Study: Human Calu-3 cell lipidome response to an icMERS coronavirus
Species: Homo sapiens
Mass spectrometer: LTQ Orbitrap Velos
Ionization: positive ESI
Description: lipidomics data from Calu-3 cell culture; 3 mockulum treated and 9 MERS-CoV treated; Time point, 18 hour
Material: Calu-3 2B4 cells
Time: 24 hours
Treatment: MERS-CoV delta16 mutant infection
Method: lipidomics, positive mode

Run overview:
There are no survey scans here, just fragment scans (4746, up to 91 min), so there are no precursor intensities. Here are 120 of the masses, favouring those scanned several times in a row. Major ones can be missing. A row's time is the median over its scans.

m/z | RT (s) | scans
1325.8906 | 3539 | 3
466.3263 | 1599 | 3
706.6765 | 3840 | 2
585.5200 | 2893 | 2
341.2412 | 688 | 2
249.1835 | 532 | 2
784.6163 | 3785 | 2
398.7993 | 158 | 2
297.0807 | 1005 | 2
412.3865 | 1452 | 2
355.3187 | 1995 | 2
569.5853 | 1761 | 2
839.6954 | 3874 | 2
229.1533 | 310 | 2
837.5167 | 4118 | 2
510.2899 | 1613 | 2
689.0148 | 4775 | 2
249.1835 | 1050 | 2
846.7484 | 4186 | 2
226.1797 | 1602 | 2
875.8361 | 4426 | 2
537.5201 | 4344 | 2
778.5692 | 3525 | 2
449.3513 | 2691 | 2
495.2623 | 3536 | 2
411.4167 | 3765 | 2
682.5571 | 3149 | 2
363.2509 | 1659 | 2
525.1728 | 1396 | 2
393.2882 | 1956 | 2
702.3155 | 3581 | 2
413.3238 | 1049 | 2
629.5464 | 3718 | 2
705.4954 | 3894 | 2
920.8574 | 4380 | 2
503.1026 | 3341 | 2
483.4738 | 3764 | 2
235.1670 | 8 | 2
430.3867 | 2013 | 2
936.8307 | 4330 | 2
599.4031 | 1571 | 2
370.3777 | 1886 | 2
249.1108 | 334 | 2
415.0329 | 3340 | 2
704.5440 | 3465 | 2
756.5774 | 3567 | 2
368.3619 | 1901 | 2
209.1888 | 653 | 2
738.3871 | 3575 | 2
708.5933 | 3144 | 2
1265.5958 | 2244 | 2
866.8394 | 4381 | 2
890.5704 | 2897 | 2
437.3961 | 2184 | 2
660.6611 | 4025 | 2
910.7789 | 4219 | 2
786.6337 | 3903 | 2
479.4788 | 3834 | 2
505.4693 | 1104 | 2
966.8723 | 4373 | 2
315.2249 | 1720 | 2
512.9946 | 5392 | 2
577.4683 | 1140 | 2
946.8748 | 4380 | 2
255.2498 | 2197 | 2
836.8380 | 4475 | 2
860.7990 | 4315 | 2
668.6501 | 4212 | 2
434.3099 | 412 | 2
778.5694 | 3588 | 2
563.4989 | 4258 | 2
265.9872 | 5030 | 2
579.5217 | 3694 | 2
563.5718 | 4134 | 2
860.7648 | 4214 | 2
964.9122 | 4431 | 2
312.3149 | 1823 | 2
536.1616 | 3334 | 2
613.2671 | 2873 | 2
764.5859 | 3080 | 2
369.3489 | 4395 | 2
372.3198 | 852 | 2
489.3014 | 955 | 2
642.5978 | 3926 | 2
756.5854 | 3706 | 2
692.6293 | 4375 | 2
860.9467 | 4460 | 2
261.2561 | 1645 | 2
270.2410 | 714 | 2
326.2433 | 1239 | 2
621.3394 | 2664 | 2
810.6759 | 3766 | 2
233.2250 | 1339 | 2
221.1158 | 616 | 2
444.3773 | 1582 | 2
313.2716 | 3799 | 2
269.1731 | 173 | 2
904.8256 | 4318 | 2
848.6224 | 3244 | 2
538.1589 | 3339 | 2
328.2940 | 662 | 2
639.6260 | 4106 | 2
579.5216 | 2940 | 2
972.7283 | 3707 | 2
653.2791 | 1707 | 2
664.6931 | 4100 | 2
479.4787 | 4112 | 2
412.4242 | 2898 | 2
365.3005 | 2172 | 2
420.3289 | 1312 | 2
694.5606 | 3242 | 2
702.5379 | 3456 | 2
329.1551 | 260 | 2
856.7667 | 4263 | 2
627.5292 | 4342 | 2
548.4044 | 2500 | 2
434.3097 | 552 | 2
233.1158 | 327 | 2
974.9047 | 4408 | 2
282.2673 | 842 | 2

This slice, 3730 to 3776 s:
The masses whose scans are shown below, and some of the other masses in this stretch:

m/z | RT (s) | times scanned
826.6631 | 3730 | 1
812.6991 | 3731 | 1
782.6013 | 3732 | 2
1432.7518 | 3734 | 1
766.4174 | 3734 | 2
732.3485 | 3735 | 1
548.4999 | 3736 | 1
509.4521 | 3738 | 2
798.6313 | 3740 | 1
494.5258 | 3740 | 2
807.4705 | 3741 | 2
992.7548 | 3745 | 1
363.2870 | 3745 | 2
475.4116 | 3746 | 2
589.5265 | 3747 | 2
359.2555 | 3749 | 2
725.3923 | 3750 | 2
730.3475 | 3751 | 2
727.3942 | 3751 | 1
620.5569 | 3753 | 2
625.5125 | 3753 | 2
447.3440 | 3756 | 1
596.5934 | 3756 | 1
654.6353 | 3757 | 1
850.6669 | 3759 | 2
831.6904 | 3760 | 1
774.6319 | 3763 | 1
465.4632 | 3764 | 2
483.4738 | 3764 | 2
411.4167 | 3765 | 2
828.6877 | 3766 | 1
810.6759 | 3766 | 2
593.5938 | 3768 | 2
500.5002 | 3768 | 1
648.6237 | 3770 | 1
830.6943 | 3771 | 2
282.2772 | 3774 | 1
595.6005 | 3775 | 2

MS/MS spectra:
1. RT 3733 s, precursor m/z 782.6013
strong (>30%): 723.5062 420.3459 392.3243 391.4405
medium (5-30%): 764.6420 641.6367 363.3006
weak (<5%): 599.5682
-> Ion formula C45H85NO7P+; adduct and structure open. This scan alone may not settle the call. Some main peaks are unassigned, so the spectrum may be mixed.

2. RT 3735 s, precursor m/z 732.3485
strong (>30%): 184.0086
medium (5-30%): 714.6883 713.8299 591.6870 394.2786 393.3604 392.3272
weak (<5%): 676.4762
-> Tentative formulas, best first: C45H50NO8+, score 0.15. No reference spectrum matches.

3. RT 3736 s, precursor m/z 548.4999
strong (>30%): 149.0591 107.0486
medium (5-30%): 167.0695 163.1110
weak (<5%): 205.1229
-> [M+NH4]+ of C35H62O3; probably Irganox 1076, CCCCCCCCCCCCCCCCCCOC(=O)CCc1cc(C(C)(C)C)c(O)c(C(C)(C)C)c1 or a near isomer. Class: Fatty Acyls.
Fragment ions: 167.0695 = C9H11O3+; 163.1110 = C11H15O+; 149.0591 = C9H9O2+; 107.0486 = C7H7O+

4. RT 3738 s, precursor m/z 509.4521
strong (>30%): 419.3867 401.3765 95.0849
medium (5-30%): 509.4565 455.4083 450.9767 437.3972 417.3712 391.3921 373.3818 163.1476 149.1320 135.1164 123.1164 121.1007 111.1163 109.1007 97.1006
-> Ion formula C32H61O4+; adduct and structure open.
Fragment ions: 509.4565 = C32H61O4+ (precursor); 455.4083 = C28H55O4+; 437.3972 = C28H53O3+; 419.3867 = C28H51O2+; 391.3921 = C27H51O+; 373.3818 = C27H49+; 163.1476 = C12H19+; 149.1320 = C11H17+; 135.1164 = C10H15+; 123.1164 = C9H15+; 121.1007 = C9H13+; 111.1163 = C8H15+; 109.1007 = C8H13+; 97.1006 = C7H13+; 95.0849 = C7H11+

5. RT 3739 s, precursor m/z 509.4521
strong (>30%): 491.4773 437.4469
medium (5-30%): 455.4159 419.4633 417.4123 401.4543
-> Ion formula probably C32H61O4+. This scan alone may not settle the call. Some main peaks are unassigned, so the spectrum may be mixed.

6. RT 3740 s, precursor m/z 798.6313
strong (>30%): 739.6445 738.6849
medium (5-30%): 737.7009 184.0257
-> Ion formula probably C46H89NO7P+. This scan alone may not settle the call. Some main peaks are unassigned, so the spectrum may be mixed.

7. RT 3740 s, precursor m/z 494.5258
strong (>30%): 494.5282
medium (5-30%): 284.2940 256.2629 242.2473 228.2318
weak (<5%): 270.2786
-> [M+H]+ of C33H67NO; a weak lead is N-pentadecyloctadecanamide, CCCCCCCCCCCCCCCCCC(=O)NCCCCCCCCCCCCCCC or something close to it.
Fragment ions: 494.5282 = C33H68NO+ (precursor); 284.2940 = C18H38NO+; 270.2786 = C17H36NO+; 256.2629 = C16H34NO+; 242.2473 = C15H32NO+; 228.2318 = C14H30NO+

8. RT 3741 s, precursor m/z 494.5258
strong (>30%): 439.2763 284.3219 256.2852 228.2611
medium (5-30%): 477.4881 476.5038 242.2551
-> Ion formula probably C33H68NO+. This scan alone may not settle the call.

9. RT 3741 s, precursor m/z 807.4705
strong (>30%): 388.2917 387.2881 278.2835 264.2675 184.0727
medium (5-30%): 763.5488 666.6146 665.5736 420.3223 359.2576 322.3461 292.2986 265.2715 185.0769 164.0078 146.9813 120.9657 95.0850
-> By mass alone: 95.0850 C7H11+. No confident formula. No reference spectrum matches.

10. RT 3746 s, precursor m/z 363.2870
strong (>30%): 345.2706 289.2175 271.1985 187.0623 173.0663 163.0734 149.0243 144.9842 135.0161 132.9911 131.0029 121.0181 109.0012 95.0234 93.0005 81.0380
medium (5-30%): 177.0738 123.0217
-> Ion formula C23H39O3+; adduct and structure open. This scan alone may not settle the call. Some main peaks are unassigned, so the spectrum may be mixed.

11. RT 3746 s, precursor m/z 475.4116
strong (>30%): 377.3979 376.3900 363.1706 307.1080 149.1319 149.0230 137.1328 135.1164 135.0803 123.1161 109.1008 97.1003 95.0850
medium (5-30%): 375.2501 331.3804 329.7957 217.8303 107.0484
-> Ion formula probably C31H55O3+. This scan alone may not settle the call.
Fragment ions: 149.1319 = C11H17+; 137.1328 = C10H17+; 135.1164 = C10H15+; 135.0803 = C9H11O+; 123.1161 = C9H15+; 109.1008 = C8H13+; 107.0484 = C7H7O+; 97.1003 = C7H13+; 95.0850 = C7H11+

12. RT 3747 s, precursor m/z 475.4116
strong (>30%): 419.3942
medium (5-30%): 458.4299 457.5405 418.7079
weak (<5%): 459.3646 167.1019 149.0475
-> Ion formula probably C31H55O3+. This scan alone may not settle the call. Some main peaks are unassigned, so the spectrum may be mixed.

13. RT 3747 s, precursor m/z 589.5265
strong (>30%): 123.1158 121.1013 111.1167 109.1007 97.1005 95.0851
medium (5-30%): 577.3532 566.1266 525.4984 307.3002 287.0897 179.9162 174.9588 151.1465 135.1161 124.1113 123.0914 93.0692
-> By mass alone: 135.1161 C10H15+, 124.1113 C8H14N+, 123.0914 C7H11N2+, 121.1013 C9H13+, 111.1167 C8H15+, 109.1007 C8H13+, 97.1005 C7H13+, 95.0851 C7H11+, 93.0692 C7H9+. Tentative formulas, best first: C37H69N2O3+, score 0.31. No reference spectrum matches.

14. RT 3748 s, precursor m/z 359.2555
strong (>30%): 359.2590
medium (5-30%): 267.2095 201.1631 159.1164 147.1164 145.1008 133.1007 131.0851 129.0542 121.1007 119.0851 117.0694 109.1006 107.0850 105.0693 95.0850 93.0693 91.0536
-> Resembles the [M+H-H2O]+ spectrum of FA 20:4;O (m/z 303.2319); the precursor differs by +C3H4O. 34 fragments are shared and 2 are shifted. That gives C23H35O3+. The link is tentative.
Fragment ions: 359.2590 = C23H35O3+ (precursor); 267.2095 = C20H27+; 201.1631 = C15H21+; 159.1164 = C12H15+; 147.1164 = C11H15+; 145.1008 = C11H13+; 133.1007 = C10H13+; 131.0851 = C10H11+; 121.1007 = C9H13+; 119.0851 = C9H11+; 117.0694 = C9H9+; 109.1006 = C8H13+; 107.0850 = C8H11+; 105.0693 = C8H9+; 95.0850 = C7H11+; 93.0693 = C7H9+; 91.0536 = C7H7+

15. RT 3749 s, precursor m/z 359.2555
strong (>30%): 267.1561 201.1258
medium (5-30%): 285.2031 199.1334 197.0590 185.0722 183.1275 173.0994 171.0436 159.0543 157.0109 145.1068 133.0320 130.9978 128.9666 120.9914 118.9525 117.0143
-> Ion formula probably C23H35O3+. Some main peaks are unassigned, so the spectrum may be mixed.

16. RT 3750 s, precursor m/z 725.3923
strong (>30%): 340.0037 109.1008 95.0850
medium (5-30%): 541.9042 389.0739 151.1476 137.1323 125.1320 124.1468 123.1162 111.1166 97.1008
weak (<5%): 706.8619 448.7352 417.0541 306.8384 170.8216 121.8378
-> By mass alone: 151.1476 C11H19+, 137.1323 C10H17+, 125.1320 C9H17+, 123.1162 C9H15+, 111.1166 C8H15+, 109.1008 C8H13+, 97.1008 C7H13+, 95.0850 C7H11+. No confident formula. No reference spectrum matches.

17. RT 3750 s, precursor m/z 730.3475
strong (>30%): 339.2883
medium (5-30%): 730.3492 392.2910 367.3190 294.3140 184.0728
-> Tentative formulas, best first: C49H48NO5+, score 0.12. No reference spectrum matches.

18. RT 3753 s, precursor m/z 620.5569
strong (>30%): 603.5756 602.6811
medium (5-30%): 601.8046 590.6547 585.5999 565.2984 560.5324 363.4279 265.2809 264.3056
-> Ion formula C39H74NO4+; adduct and structure open. This scan alone may not settle the call.

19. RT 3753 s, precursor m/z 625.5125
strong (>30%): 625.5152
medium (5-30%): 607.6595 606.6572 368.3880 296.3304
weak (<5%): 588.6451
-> Ion formula C39H70NaO4+; adduct and structure open. Another ion of the same compound would help confirm this.

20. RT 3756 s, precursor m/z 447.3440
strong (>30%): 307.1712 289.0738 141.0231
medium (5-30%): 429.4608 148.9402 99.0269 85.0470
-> Ion formula probably C28H47O4+. This scan alone may not settle the call. Some main peaks are unassigned, so the spectrum may be mixed.

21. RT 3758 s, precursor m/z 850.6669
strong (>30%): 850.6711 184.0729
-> Level 3: PC O-42:5 | C50H92NO7P | [M+H]+. Sum composition; the individual chains are not resolved.
Fragment ions: 850.6711 = C50H93NO7P+ (precursor); 184.0729 = C5H15NO4P+

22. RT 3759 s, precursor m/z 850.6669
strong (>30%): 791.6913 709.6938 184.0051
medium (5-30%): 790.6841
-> Ion formula probably C50H93NO7P+. This scan alone may not settle the call.

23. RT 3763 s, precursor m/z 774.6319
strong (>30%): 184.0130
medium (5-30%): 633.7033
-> Ion formula probably C44H89NO7P+. This scan alone may not settle the call.

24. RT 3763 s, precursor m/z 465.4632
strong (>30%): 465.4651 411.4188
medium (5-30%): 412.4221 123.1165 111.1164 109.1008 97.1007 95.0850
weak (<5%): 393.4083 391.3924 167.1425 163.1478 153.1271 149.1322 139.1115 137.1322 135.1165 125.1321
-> Ion formula probably C31H61O2+. Another ion of the same compound would help confirm this.
Fragment ions: 465.4651 = C31H61O2+ (precursor); 411.4188 = C27H55O2+; 393.4083 = C27H53O+; 391.3924 = C27H51O+; 167.1425 = C11H19O+; 163.1478 = C12H19+; 153.1271 = C10H17O+; 149.1322 = C11H17+; 139.1115 = C9H15O+; 137.1322 = C10H17+; 135.1165 = C10H15+; 125.1321 = C9H17+; 123.1165 = C9H15+; 111.1164 = C8H15+; 109.1008 = C8H13+; 97.1007 = C7H13+; 95.0850 = C7H11+

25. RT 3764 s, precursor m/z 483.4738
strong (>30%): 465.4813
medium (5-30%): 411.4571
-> Ion formula probably C31H63O3+. This scan alone may not settle the call. Some main peaks are unassigned, so the spectrum may be mixed.

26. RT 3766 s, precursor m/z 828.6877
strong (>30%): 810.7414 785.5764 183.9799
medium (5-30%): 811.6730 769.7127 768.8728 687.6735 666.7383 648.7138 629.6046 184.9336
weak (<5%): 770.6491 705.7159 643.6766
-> Ion formula probably C48H94NO9+. This scan alone may not settle the call. Some main peaks are unassigned, so the spectrum may be mixed.

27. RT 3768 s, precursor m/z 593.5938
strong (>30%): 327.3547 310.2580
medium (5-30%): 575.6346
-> Ion formula probably C38H77N2O2+. This scan alone may not settle the call. Some main peaks are unassigned, so the spectrum may be mixed.

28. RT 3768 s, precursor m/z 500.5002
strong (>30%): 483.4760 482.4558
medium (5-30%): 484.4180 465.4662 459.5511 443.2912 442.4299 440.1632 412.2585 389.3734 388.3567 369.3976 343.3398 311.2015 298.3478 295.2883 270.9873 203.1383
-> Ion formula probably C31H66NO3+.

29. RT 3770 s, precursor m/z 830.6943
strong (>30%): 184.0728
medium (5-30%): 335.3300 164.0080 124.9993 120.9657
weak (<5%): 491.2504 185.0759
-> ether phosphatidylcholine; PC O-40:1; C48H96NO7P; [M+H]+.
Fragment ions: 335.3300 = C23H43O+; 184.0728 = C5H15NO4P+; 124.9993 = C2H6O4P+

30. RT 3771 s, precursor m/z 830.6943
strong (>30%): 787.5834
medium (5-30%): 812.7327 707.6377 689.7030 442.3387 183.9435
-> Ion formula C48H97NO7P+; adduct and structure open. This scan alone may not settle the call. Some main peaks are unassigned, so the spectrum may be mixed.

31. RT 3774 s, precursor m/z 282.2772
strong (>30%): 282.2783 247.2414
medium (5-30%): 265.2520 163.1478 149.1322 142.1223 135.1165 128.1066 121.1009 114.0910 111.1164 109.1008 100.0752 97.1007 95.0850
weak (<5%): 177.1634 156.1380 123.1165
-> Tentatively the lipid FA 18:1 amide (C18H35NO, [M+H]+).
Fragment ions: 282.2783 = C18H36NO+ (precursor); 265.2520 = C18H33O+; 247.2414 = C18H31+; 156.1380 = C9H18NO+; 149.1322 = C11H17+; 142.1223 = C8H16NO+; 135.1165 = C10H15+; 128.1066 = C7H14NO+; 123.1165 = C9H15+; 121.1009 = C9H13+; 114.0910 = C6H12NO+; 111.1164 = C8H15+; 109.1008 = C8H13+; 100.0752 = C5H10NO+; 97.1007 = C7H13+; 95.0850 = C7H11+

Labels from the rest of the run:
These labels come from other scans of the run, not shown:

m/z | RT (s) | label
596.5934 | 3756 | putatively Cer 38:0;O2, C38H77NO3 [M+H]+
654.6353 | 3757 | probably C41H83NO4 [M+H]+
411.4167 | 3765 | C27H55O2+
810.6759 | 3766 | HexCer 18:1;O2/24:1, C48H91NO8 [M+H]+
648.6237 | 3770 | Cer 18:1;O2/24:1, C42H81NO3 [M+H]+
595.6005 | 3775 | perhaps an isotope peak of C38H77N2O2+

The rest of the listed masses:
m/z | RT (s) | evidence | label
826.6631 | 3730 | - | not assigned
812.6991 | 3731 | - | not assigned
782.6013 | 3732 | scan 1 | probably C45H85NO7P+ (the spectrum may be mixed)
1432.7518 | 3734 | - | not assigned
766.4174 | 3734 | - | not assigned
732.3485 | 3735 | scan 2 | not assigned
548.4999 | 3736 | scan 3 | likely Irganox 1076 or an isomer, C35H62O3 [M+NH4]+, usually a lab contaminant
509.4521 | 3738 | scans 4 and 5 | C32H61O4+
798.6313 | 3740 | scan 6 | tentatively C46H89NO7P+ (the spectrum may be mixed)
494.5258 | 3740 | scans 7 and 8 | tentatively N-pentadecyloctadecanamide or an isomer, C33H67NO [M+H]+, usually a lab contaminant
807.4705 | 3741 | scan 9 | not assigned
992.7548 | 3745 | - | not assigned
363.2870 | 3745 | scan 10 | probably C23H39O3+ (the spectrum may be mixed)
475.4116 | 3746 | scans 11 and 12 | tentatively C31H55O3+
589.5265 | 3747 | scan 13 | not assigned
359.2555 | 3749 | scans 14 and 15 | C23H35O3+
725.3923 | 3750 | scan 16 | not assigned
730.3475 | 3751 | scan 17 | not assigned
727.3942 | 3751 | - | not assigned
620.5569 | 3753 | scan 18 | probably C39H74NO4+
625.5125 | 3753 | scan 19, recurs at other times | probably C39H70NaO4+ (perhaps background, or a peak's tail)
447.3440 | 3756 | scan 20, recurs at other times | tentatively C28H47O4+ (the spectrum may be mixed) (perhaps background, or a peak's tail)
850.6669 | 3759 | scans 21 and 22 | PC O-42:5, C50H92NO7P [M+H]+
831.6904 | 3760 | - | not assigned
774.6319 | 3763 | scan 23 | tentatively C44H89NO7P+
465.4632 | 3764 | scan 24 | tentatively C31H61O2+
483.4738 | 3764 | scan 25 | tentatively C31H63O3+ (the spectrum may be mixed)
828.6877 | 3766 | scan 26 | tentatively C48H94NO9+ (the spectrum may be mixed)
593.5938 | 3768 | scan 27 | tentatively C38H77N2O2+ (the spectrum may be mixed)
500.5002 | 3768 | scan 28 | tentatively C31H66NO3+
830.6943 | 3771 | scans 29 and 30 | PC O-40:1, C48H96NO7P [M+H]+
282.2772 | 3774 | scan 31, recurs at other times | tentatively FA 18:1 amide, C18H35NO [M+H]+, usually a lab contaminant (perhaps background, or a peak's tail)